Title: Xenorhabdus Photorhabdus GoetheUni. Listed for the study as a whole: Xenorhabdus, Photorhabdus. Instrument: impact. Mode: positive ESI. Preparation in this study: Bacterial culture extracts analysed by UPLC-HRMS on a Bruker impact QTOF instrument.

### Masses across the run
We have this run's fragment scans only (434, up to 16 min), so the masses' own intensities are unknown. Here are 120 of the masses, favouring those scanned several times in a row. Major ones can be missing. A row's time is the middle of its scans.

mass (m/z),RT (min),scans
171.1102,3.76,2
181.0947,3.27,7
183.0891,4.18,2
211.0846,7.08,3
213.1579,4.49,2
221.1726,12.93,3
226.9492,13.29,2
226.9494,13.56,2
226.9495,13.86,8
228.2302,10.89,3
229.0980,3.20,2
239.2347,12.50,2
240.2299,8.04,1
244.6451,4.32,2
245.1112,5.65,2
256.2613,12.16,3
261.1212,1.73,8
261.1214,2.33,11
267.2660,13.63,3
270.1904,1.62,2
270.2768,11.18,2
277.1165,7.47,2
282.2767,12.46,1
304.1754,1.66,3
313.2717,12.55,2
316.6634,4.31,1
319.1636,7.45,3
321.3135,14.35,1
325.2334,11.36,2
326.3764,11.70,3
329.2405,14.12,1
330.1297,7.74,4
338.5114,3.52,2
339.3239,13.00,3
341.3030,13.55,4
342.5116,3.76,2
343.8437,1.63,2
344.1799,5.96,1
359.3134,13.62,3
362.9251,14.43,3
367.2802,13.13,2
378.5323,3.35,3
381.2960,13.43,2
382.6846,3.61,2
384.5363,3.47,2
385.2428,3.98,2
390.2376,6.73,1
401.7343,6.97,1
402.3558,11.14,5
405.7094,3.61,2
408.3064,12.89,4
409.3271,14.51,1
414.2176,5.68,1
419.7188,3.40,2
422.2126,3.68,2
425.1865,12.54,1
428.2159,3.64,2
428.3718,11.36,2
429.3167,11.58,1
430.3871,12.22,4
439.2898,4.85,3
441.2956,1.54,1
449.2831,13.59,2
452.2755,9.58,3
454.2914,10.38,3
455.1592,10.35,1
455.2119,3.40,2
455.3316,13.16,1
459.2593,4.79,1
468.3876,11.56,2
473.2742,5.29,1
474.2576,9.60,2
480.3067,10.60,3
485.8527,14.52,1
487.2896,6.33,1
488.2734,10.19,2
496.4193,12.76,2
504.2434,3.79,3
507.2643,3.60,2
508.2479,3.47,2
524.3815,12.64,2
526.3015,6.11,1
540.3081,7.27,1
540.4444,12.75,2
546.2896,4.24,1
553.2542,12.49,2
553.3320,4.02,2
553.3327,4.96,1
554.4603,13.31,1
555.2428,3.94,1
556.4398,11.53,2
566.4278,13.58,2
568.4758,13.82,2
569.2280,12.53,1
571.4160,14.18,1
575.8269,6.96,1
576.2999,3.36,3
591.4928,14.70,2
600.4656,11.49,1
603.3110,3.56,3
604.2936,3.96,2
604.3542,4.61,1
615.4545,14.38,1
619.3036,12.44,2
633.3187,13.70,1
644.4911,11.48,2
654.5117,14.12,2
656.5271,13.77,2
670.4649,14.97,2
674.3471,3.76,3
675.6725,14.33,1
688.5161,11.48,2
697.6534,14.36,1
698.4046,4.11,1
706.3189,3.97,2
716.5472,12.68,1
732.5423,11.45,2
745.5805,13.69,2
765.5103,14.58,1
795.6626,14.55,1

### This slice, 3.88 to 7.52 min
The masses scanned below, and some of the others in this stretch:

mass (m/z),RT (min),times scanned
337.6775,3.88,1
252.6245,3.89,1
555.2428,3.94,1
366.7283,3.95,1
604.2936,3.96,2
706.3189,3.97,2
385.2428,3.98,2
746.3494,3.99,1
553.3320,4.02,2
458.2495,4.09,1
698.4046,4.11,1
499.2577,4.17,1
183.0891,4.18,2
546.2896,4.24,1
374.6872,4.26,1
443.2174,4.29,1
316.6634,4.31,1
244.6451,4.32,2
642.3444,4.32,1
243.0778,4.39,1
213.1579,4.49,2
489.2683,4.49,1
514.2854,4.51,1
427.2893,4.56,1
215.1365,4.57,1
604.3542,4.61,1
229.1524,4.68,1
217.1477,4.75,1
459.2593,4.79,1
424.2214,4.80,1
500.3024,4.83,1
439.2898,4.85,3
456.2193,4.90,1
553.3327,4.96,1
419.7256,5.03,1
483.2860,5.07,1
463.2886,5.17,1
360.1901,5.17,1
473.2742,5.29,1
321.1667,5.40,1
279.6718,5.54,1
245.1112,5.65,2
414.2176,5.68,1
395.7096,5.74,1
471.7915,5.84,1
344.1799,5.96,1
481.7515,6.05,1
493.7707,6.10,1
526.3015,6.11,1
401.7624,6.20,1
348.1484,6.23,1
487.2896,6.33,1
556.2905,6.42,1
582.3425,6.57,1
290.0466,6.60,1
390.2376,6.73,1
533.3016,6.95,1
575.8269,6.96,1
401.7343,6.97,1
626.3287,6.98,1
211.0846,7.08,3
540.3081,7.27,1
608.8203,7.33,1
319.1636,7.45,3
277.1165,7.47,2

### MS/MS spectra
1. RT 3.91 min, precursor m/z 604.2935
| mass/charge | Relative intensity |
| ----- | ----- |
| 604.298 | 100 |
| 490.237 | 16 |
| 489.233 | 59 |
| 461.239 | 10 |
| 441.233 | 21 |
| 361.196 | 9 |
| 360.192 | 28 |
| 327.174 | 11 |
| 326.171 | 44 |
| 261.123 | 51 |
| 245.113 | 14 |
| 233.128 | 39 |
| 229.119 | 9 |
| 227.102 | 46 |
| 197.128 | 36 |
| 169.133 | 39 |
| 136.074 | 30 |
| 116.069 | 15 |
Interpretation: [M+H]+ of C29H41N5O9; probably beta-casochemotide-1, CC(C)C(NC(=O)C1CCCN1C(=O)C(N)Cc1ccc(O)cc1)C(=O)NC(CCC(=O)O)C(=O)N1CCCC1C(=O)O or a near isomer. (p = 0.74). Class: Polypeptides.
Annotated peaks:
  116.069 = C5H10NO2+
  136.074 = C8H10NO+
  169.133 = C9H17N2O+
  197.128 = C10H17N2O2+
  229.119 = C15H17O2+
  489.233 = C24H33N4O7+ (loss of C5H9NO2)
  604.298 = C29H42N5O9+ (precursor)

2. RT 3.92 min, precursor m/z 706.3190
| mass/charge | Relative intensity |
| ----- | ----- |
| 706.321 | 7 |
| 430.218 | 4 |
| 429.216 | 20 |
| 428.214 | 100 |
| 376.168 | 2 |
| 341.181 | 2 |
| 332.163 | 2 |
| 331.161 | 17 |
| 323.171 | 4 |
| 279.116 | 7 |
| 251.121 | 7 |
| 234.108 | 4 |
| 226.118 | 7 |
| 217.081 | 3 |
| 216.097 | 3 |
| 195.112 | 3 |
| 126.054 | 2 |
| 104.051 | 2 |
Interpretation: C32H48N7O9S+; most likely C32H47N7O9S as [M+H]+. No structure assigned. (p = 0.98). Class: Polypeptides.
Structure candidates for C32H47N7O9S [M+H]+, most likely first:
  CSCCC(N)C(=O)NC(Cc1ccccc1)C(=O)N1CCCC1C(=O)N1CCCC1C(=O)NC(CCC(N)=O)C(=O)NC(CO)C(=O)O (in silico): 21%
  something else: 79%

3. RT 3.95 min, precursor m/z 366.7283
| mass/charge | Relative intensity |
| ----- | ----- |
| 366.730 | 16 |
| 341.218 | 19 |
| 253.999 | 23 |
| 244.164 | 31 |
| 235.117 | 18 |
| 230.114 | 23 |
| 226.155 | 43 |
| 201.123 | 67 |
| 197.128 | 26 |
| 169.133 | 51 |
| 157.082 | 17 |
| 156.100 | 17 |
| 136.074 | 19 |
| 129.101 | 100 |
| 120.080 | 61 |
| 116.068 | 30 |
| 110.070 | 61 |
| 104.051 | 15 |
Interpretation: Small ions: 116.068 C5H10NO2+.

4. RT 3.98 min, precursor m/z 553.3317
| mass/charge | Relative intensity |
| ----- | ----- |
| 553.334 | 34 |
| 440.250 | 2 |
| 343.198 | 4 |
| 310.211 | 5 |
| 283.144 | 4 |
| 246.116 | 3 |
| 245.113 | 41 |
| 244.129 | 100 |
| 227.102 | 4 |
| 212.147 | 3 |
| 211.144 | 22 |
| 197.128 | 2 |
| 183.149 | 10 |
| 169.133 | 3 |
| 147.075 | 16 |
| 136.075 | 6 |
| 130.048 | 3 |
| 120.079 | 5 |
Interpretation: Tentatively CC(C)CC(N)C(=O)N1CCCC1C(=O)NC(C(=O)N1CCCC1C(=O)NC(CCC(N)=O)C(=O)O)C(C)C or a related isomer (C26H44N6O7, [M+H]+). (p = 0.58).
Annotated peaks:
  120.079 = C8H10N+
  136.075 = C8H10NO+
  147.075 = C5H11N2O3+
  183.149 = C10H19N2O+
  553.334 = C26H45N6O7+ (precursor)

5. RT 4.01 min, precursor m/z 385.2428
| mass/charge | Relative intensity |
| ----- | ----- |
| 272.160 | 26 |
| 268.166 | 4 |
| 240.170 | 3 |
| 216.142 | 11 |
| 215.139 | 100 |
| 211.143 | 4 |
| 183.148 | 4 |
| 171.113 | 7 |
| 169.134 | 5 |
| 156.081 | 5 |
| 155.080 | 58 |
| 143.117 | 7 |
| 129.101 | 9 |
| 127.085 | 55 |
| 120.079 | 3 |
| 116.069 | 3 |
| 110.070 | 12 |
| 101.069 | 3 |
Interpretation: C18H33N4O5+; most likely C18H32N4O5 as [M+H]+. No structure assigned. (p = 0.97). Class: Polypeptides.
Annotated peaks:
  110.070 = C5H8N3+
  127.085 = C6H11N2O+
  129.101 = C6H13N2O+
  143.117 = C7H15N2O+
  155.080 = C7H11N2O2+
  169.134 = C9H17N2O+
  171.113 = C8H15N2O2+
Structure candidates for C18H32N4O5 [M+H]+, most likely first:
  CC(C)CC(N)C(=O)NCC(=O)N1CCCC1C(=O)NC(C(=O)O)C(C)C (in silico): 9%
  CCC(C)C(N)C(=O)NCC(=O)N1CCCC1C(=O)NC(C(=O)O)C(C)C (in silico): 7%
  something else: 84%

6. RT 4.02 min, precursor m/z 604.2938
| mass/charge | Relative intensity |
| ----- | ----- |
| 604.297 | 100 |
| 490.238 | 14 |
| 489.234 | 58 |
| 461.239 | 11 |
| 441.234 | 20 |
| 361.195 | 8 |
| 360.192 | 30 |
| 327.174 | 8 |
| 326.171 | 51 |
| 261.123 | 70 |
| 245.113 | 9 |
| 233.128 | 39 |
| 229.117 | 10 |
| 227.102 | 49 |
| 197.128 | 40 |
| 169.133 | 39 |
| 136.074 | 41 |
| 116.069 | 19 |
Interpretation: [M+H]+ of C29H41N5O9; probably beta-casochemotide-1, CC(C)C(NC(=O)C1CCCN1C(=O)C(N)Cc1ccc(O)cc1)C(=O)NC(CCC(=O)O)C(=O)N1CCCC1C(=O)O or a near isomer. (p = 0.74). Class: Polypeptides.
Annotated peaks:
  116.069 = C5H10NO2+
  136.074 = C8H10NO+
  169.133 = C9H17N2O+
  197.128 = C10H17N2O2+
  229.117 = C10H17N2O4+
  489.234 = C24H33N4O7+ (loss of C5H9NO2)
  604.297 = C29H42N5O9+ (precursor)

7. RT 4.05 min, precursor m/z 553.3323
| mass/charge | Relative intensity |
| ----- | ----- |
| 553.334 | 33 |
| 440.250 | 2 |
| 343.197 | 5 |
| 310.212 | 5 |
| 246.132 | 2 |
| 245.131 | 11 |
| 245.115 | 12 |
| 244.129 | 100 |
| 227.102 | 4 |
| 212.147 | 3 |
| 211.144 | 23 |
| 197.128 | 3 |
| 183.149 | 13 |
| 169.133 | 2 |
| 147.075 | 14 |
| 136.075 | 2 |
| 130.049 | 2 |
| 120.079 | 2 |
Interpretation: Tentatively CC(C)CC(N)C(=O)N1CCCC1C(=O)NC(C(=O)N1CCCC1C(=O)NC(CCC(N)=O)C(=O)O)C(C)C or a related isomer (C26H44N6O7, [M+H]+). (p = 0.54).
Annotated peaks:
  147.075 = C5H11N2O3+
  183.149 = C10H19N2O+
  553.334 = C26H45N6O7+ (precursor)

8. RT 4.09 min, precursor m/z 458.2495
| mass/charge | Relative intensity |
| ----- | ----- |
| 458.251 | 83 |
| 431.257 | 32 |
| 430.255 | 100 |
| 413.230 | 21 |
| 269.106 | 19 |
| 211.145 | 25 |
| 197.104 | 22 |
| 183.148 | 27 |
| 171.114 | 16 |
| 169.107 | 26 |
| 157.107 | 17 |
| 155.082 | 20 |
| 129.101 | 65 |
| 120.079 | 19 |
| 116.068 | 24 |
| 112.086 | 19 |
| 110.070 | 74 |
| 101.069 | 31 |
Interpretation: Mass differences fit CO to 430.255, CH3NO to 413.230. Small ions: 116.068 C5H10NO2+, 101.069 C4H9N2O+.

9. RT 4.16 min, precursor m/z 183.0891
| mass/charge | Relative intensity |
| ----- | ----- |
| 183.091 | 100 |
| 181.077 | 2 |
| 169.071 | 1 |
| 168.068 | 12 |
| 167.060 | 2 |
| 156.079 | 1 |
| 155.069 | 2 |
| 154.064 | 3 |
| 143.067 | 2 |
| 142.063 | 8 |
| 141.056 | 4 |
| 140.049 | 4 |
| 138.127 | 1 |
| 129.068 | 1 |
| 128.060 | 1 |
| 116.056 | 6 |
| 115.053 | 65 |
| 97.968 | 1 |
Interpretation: [M+H]+ of C12H10N2: Harman, Cc1nccc2c1[nH]c1ccccc12. (p = 0.92). Class: Harmala alkaloids.
Annotated peaks:
  115.053 = C9H7+ (loss of C3H4N2)
  140.049 = C10H6N+ (loss of C2H5N)
  142.063 = C10H8N+ (loss of C2H3N)
  154.064 = C11H8N+ (loss of CH3N)
  183.091 = C12H11N2+ (precursor)
Structure candidates for C12H10N2 [M+H]+, most likely first:
  Harman, Cc1nccc2c1[nH]c1ccccc12: 92%
  something else: 8%

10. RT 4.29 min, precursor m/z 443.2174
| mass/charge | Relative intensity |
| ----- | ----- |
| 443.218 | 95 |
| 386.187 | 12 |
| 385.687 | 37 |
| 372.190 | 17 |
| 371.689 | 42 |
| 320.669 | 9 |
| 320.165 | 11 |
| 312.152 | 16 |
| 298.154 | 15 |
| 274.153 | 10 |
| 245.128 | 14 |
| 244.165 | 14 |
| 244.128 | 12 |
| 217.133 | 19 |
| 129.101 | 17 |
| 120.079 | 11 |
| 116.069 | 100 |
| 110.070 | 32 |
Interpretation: Small ions: 116.069 C5H10NO2+.

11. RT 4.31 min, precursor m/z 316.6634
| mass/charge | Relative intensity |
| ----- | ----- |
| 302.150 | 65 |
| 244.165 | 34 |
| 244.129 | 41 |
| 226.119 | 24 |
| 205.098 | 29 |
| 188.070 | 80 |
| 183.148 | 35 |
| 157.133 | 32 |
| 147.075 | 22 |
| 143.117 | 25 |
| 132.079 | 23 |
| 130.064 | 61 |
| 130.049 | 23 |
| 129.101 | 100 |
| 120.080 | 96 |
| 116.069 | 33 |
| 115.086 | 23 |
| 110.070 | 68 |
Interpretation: Small ions: 116.069 C5H10NO2+, 115.086 C5H11N2O+.

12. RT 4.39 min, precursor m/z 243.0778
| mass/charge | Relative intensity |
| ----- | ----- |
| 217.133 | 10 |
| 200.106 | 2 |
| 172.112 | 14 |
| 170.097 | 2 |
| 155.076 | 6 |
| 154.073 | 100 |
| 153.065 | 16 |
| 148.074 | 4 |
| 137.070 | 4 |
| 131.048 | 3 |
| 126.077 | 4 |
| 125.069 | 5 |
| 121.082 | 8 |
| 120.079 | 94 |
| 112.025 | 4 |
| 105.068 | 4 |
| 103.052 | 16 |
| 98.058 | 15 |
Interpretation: Candidate ion formulas, none certain: C10H15N2O3S+ 0.26.

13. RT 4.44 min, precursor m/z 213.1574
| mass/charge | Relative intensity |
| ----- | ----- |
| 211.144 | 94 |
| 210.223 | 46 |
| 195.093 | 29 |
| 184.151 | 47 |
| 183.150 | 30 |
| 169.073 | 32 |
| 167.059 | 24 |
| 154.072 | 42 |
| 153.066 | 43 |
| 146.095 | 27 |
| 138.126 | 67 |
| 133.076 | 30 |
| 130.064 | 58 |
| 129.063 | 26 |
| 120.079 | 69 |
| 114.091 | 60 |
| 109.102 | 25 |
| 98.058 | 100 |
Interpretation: Ion formula probably C11H21N2O2+. This scan alone may not settle the call.

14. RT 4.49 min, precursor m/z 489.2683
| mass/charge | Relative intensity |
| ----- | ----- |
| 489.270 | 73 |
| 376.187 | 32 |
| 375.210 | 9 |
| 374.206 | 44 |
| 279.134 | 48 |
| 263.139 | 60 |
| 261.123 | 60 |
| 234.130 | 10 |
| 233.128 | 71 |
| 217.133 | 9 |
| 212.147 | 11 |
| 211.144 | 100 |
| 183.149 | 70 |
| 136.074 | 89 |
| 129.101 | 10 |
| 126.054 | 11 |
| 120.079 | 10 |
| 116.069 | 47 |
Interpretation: Tentatively CC(C)CC(N)C(=O)N1CCCC1C(=O)NC(Cc1ccc(O)cc1)C(=O)N1CCCC1C(=O)O or a related isomer (C25H36N4O6, [M+H]+). (p = 0.52). Class: Polypeptides.
Annotated peaks:
  116.069 = C5H10NO2+
  120.079 = C8H10N+
  126.054 = C6H8NO2+
  129.101 = C6H13N2O+
  136.074 = C8H10NO+
  183.149 = C10H19N2O+
  217.133 = C13H17N2O+
  374.206 = C20H28N3O4+ (loss of C5H9NO2)
  489.270 = C25H37N4O6+ (precursor)
Structure candidates for C25H36N4O6 [M+H]+, most likely first:
  CC(C)CC(N)C(=O)N1CCCC1C(=O)NC(Cc1ccc(O)cc1)C(=O)N1CCCC1C(=O)O: 34%
  CCC(C)C(N)C(=O)N1CCCC1C(=O)NC(Cc1ccc(O)cc1)C(=O)N1CCCC1C(=O)O (in silico): 6%
  something else: 60%

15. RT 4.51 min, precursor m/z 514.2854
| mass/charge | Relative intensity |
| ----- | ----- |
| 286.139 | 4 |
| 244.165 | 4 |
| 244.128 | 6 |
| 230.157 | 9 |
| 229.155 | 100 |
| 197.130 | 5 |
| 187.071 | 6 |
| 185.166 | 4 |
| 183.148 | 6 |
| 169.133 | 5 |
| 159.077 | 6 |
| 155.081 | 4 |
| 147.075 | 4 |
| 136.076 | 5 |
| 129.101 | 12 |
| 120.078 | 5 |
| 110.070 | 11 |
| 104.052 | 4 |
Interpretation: Ion formula probably C23H40N5O8+. (p = 0.67).
Annotated peaks:
  110.070 = C5H8N3+
  120.078 = C8H10N+
  129.101 = C6H13N2O+
  136.076 = C8H10NO+
  155.081 = C7H11N2O2+
  169.133 = C9H17N2O+
  183.148 = C10H19N2O+
  187.071 = C7H11N2O4+
  197.130 = C15H17+
  286.139 = C12H20N3O5+

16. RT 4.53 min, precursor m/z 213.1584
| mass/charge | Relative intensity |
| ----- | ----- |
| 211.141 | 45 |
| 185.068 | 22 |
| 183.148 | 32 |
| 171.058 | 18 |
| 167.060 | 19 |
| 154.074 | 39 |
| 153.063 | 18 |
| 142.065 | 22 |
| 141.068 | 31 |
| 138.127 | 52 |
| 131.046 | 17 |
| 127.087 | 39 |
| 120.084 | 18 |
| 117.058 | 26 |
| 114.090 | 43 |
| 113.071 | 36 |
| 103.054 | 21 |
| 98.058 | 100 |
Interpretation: Ion formula probably C11H21N2O2+. This scan alone may not settle the call. Much of the strong signal is not assigned to this ion.

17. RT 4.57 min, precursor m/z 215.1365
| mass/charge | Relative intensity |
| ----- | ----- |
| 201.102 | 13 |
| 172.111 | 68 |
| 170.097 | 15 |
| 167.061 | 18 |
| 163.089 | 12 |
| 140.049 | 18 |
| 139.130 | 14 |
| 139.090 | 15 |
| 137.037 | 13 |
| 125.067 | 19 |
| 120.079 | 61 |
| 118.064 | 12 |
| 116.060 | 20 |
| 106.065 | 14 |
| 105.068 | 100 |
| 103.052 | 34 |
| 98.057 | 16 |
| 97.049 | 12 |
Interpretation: Ion formula probably C10H19N2O3+. May be an in-source fragment. Much of the strong signal is not assigned to this ion.

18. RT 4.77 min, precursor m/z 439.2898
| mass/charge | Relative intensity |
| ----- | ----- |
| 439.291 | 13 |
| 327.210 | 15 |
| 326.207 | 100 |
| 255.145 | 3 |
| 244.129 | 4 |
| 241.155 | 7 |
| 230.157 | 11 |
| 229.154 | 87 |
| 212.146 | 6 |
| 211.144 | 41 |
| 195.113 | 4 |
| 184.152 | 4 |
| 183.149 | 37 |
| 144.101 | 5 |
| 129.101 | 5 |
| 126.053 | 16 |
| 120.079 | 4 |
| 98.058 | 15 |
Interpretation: C22H39N4O5+; most likely C22H38N4O5 as [M+H]+. No structure assigned. (p = 0.97). Class: Polypeptides.
Annotated peaks:
  98.058 = C5H8NO+
  126.053 = C6H8NO2+
  129.101 = C6H13N2O+
  144.101 = C7H14NO2+
  183.149 = C10H19N2O+
  439.291 = C22H39N4O5+ (precursor)
Structure candidates for C22H38N4O5 [M+H]+, most likely first:
  CC(C)CC(N)C(=O)N1CCCC1C(=O)N1CCCC1C(=O)NC(CC(C)C)C(=O)O: 9%
  CCC(C)C(N)C(=O)N1CCCC1C(=O)N1CCCC1C(=O)NC(CC(C)C)C(=O)O (in silico): 7%
  CCC(C)C(NC(=O)C1CCCN1C(=O)C1CCCN1C(=O)C(N)CC(C)C)C(=O)O (in silico): 4%
  CCC(C)C(N)C(=O)N1CCCC1C(=O)N1CCCC1C(=O)NC(C(=O)O)C(C)CC (in silico): 4%
  something else: 76%

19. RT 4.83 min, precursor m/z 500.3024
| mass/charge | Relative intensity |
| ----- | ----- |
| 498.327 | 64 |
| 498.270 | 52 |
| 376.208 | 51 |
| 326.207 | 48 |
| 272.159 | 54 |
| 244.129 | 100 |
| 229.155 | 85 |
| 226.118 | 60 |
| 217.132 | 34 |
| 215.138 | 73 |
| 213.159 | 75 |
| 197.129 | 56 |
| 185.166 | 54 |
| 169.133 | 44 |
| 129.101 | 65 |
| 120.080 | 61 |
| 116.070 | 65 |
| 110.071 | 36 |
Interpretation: Small ions: 116.070 C5H10NO2+.

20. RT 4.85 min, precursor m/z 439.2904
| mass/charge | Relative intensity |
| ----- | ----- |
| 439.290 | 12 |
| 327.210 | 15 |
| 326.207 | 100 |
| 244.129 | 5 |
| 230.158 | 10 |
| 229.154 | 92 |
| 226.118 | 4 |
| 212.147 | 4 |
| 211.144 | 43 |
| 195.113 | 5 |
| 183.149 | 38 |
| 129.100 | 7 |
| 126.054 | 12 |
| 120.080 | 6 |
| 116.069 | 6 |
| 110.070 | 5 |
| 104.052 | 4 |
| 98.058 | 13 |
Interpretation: C22H39N4O5+; most likely C22H38N4O5 as [M+H]+. No structure assigned. (p = 0.97). Class: Polypeptides.
Annotated peaks:
  98.058 = C5H8NO+
  110.070 = C5H8N3+
  116.069 = C5H10NO2+
  120.080 = C8H10N+
  126.054 = C6H8NO2+
  129.100 = C6H13N2O+
  183.149 = C10H19N2O+
  195.113 = C10H15N2O2+
  244.129 = C10H18N3O4+ (loss of C12H21NO)
  439.290 = C22H39N4O5+ (precursor)
Structure candidates for C22H38N4O5 [M+H]+, most likely first:
  CC(C)CC(N)C(=O)N1CCCC1C(=O)N1CCCC1C(=O)NC(CC(C)C)C(=O)O: 9%
  CCC(C)C(N)C(=O)N1CCCC1C(=O)N1CCCC1C(=O)NC(CC(C)C)C(=O)O (in silico): 7%
  CCC(C)C(NC(=O)C1CCCN1C(=O)C1CCCN1C(=O)C(N)CC(C)C)C(=O)O (in silico): 4%
  CCC(C)C(N)C(=O)N1CCCC1C(=O)N1CCCC1C(=O)NC(C(=O)O)C(C)CC (in silico): 4%
  something else: 76%

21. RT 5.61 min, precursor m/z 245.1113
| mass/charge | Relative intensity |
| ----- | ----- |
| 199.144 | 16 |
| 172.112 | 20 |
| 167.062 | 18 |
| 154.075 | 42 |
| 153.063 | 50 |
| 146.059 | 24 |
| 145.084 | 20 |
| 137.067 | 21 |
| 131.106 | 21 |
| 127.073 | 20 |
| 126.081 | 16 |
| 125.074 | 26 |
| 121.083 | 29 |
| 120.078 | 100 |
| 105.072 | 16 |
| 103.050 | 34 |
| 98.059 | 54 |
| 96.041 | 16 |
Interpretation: Mass differences fit C6H6 to 167.062. Candidate ion formulas, none certain: C10H17N2O5+ 0.15.

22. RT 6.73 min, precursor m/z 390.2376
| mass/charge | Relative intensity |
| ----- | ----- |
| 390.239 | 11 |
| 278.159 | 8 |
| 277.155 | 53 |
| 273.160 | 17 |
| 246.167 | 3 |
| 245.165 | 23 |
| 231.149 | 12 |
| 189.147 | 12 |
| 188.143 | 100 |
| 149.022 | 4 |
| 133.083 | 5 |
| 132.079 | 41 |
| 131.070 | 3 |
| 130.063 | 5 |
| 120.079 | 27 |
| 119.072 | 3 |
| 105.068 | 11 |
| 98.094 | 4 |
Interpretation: Ion formula probably C21H32N3O4+. (p = 0.78).
Annotated peaks:
  98.094 = C6H12N+
  105.068 = C8H9+
  120.079 = C8H10N+
  130.063 = C9H8N+
  132.079 = C9H10N+
  149.022 = C8H5O3+
  188.143 = C13H18N+
  231.149 = C14H19N2O+ (loss of C7H13NO3)
  245.165 = C15H21N2O+ (loss of C6H11NO3)
  390.239 = C21H32N3O4+ (precursor)

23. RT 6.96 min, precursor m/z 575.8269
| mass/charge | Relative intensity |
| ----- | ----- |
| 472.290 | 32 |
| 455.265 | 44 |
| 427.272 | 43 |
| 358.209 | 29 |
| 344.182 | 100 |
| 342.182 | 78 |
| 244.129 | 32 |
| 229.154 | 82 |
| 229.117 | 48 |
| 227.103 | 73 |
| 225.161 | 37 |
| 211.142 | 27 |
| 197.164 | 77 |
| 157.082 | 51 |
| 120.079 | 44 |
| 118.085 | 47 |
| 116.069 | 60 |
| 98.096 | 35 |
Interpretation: Small ions: 118.085 C5H12NO2+, 116.069 C5H10NO2+, 98.096 C6H12N+.

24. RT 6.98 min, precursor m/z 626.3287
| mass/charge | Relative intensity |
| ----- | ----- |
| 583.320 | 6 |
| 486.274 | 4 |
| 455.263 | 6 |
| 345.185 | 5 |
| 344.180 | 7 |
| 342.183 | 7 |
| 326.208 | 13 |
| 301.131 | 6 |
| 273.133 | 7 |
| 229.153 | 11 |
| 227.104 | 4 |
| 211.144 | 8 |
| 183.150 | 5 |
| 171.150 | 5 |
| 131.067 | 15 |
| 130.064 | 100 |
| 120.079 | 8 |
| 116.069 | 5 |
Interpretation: C31H44N7O7+; most likely C31H43N7O7 as [M+H]+. No structure assigned. This scan alone may not settle the call. (p = 0.78).
Annotated peaks:
  116.069 = C5H10NO2+
  120.079 = C8H10N+
  130.064 = C9H8N+
  229.153 = C11H21N2O3+
  301.131 = C20H17N2O+
  583.320 = C30H43N6O6+ (loss of HNCO)

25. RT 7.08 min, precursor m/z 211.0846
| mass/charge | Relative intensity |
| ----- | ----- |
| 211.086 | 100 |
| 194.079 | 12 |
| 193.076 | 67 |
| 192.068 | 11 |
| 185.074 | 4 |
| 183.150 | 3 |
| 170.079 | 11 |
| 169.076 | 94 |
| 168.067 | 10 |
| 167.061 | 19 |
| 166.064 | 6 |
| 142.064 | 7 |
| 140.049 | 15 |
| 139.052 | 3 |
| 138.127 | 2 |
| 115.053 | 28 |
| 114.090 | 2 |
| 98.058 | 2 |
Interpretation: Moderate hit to 1-acetyl beta carboline, CC(=O)c1nccc2c1[nH]c1ccccc12; C13H10N2O as [M+H]+. The formula is firmer than the structure. (Harmala alkaloids).
Annotated peaks:
  166.064 = C12H8N+ (loss of CH3NO)
  169.076 = C11H9N2+ (loss of C2H2O)
  193.076 = C13H9N2+ (loss of H2O)
  211.086 = C13H11N2O+ (precursor)

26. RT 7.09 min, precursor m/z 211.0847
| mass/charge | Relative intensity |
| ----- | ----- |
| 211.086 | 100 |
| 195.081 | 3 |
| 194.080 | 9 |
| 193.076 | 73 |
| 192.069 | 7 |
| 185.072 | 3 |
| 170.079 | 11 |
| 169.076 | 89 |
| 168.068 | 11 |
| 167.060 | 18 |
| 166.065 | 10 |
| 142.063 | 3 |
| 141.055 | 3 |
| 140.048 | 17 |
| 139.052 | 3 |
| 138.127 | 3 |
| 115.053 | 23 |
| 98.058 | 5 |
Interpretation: [M+H]+ of C13H10N2O: 1-acetyl beta carboline, CC(=O)c1nccc2c1[nH]c1ccccc12. (p = 0.94). Class: Harmala alkaloids.
Annotated peaks:
  115.053 = C9H7+ (loss of C4H4N2O)
  140.048 = C10H6N+ (loss of C3H5NO)
  166.065 = C12H8N+ (loss of CH3NO)
  167.060 = C11H7N2+ (loss of C2H4O)
  169.076 = C11H9N2+ (loss of C2H2O)
  193.076 = C13H9N2+ (loss of H2O)
  211.086 = C13H11N2O+ (precursor)
Structure candidates for C13H10N2O [M+H]+, most likely first:
  1-acetyl beta carboline, CC(=O)c1nccc2c1[nH]c1ccccc12: 94%
  something else: 6%

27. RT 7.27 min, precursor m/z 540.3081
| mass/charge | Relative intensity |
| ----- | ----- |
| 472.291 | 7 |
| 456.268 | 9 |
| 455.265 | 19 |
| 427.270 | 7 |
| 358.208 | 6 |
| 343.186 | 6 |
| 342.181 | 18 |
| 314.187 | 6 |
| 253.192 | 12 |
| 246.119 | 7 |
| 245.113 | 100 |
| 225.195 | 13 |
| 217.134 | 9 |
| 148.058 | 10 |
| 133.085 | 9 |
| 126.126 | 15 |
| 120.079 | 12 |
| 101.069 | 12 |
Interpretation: Small ions: 126.126 C8H16N+, 101.069 C4H9N2O+.

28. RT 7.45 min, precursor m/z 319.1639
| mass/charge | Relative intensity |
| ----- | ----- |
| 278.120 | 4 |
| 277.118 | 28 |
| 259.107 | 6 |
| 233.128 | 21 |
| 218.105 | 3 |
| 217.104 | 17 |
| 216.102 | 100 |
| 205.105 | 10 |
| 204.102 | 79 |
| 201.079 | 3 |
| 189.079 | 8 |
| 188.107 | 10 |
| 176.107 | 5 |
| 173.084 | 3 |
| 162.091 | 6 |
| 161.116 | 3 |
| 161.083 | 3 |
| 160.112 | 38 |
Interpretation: C17H23N2O4+; most likely C17H22N2O4 as [M+H]+. No structure assigned. (p = 0.98). Class: Coumarins and derivatives.
Annotated peaks:
  160.112 = C11H14N+ (loss of C6H9NO4)
  162.091 = C10H12NO+ (loss of C7H11NO3)
  176.107 = C11H14NO+ (loss of C6H9NO3)
  188.107 = C12H14NO+ (loss of C5H9NO3)
  204.102 = C12H14NO2+ (loss of C5H9NO2)
  216.102 = C13H14NO2+ (loss of C4H9NO2)
  233.128 = C13H17N2O2+ (loss of C4H6O2)
  259.107 = C14H15N2O3+ (loss of C3H8O)
  277.118 = C14H17N2O4+ (loss of C3H6)
Structure candidates for C17H22N2O4 [M+H]+, most likely first:
  CC(C)OC(=O)NCCc1cc(=O)oc2cc(N(C)C)ccc12 (in silico): 11%
  something else: 89%

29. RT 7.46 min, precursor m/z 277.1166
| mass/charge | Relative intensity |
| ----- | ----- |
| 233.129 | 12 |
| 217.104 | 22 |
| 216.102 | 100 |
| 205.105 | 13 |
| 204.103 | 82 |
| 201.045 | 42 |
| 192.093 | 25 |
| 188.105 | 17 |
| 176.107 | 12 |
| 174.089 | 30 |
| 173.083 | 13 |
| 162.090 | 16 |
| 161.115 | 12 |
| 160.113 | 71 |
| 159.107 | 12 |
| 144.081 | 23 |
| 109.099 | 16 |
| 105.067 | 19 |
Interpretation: Ion formula probably C17H18NaO2+. Another ion of the same compound would help confirm this. Much of the strong signal is not assigned to this ion.

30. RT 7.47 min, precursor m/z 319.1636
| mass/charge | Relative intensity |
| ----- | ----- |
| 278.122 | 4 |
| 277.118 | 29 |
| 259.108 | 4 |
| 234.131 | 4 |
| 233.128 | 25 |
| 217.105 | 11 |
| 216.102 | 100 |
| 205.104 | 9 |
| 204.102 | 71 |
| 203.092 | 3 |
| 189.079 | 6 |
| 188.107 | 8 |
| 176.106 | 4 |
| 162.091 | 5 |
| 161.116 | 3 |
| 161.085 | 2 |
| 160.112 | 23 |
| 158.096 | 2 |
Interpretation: C17H23N2O4+; most likely C17H22N2O4 as [M+H]+. No structure assigned. (p = 0.98). Class: Coumarins and derivatives.
Annotated peaks:
  160.112 = C11H14N+ (loss of C6H9NO4)
  162.091 = C10H12NO+ (loss of C7H11NO3)
  188.107 = C12H14NO+ (loss of C5H9NO3)
  204.102 = C12H14NO2+ (loss of C5H9NO2)
  216.102 = C13H14NO2+ (loss of C4H9NO2)
  233.128 = C13H17N2O2+ (loss of C4H6O2)
  277.118 = C14H17N2O4+ (loss of C3H6)
Structure candidates for C17H22N2O4 [M+H]+, most likely first:
  CC(C)OC(=O)NCCc1cc(=O)oc2cc(N(C)C)ccc12 (in silico): 11%
  something else: 89%

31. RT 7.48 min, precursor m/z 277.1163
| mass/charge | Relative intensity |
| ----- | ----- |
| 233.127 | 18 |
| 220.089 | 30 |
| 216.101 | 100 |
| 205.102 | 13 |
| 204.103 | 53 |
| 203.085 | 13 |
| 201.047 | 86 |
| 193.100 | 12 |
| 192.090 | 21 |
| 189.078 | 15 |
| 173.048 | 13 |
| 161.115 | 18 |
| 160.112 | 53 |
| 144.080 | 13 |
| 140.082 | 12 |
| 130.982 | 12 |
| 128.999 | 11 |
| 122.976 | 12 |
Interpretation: Ion formula probably C14H17N2O4+.

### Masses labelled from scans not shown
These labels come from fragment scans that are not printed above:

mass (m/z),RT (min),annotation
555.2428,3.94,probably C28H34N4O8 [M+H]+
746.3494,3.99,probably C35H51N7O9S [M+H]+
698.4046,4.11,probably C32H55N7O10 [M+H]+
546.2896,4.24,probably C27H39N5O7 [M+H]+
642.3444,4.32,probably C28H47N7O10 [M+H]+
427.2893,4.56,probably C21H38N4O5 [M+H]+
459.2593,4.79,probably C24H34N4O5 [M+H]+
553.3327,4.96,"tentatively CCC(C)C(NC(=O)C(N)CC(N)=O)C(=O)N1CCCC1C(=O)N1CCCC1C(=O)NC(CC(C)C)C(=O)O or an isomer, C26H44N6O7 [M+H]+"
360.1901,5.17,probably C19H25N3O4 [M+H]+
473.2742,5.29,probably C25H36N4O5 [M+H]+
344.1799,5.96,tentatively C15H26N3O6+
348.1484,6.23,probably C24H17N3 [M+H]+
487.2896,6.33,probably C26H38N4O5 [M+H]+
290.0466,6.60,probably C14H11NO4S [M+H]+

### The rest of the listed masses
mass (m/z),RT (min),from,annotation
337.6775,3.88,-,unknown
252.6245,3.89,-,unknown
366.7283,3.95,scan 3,unknown
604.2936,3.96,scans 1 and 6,"likely beta-casochemotide-1 or an isomer, C29H41N5O9 [M+H]+"
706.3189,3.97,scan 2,probably C32H47N7O9S [M+H]+
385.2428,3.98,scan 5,probably C18H32N4O5 [M+H]+
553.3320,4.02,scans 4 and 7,"tentatively CC(C)CC(N)C(=O)N1CCCC1C(=O)NC(C(=O)N1CCCC1C(=O)NC(CCC(N)=O)C(=O)O)C(C)C or an isomer, C26H44N6O7 [M+H]+"
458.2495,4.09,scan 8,unknown
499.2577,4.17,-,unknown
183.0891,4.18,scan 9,"Harman, C12H10N2 [M+H]+"
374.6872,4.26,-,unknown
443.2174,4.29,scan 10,unknown
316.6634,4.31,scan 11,unknown
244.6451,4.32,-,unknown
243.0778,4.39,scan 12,unknown
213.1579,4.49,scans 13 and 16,tentatively C11H21N2O2+
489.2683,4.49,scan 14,"tentatively CC(C)CC(N)C(=O)N1CCCC1C(=O)NC(Cc1ccc(O)cc1)C(=O)N1CCCC1C(=O)O or an isomer, C25H36N4O6 [M+H]+"
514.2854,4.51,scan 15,tentatively C23H40N5O8+
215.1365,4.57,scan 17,tentatively C10H19N2O3+ (the spectrum may be mixed)
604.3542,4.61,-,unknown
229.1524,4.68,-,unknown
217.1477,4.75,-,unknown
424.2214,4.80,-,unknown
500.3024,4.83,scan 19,unknown
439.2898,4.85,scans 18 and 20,probably C22H38N4O5 [M+H]+
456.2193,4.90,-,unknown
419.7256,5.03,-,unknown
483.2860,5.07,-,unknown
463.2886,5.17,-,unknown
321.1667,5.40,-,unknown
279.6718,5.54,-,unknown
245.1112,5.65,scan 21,unknown
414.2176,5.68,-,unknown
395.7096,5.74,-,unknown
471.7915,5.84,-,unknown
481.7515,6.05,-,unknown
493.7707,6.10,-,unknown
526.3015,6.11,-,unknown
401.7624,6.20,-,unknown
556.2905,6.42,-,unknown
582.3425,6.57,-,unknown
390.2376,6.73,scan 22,tentatively C21H32N3O4+
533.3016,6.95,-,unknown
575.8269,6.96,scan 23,unknown
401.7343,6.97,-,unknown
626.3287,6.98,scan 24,probably C31H43N7O7 [M+H]+
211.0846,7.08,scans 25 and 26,"1-acetyl beta carboline, C13H10N2O [M+H]+"
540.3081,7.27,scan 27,unknown
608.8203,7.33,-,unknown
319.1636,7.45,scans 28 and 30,probably C17H22N2O4 [M+H]+
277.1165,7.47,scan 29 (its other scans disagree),tentatively C17H18NaO2+ (the spectrum may be mixed)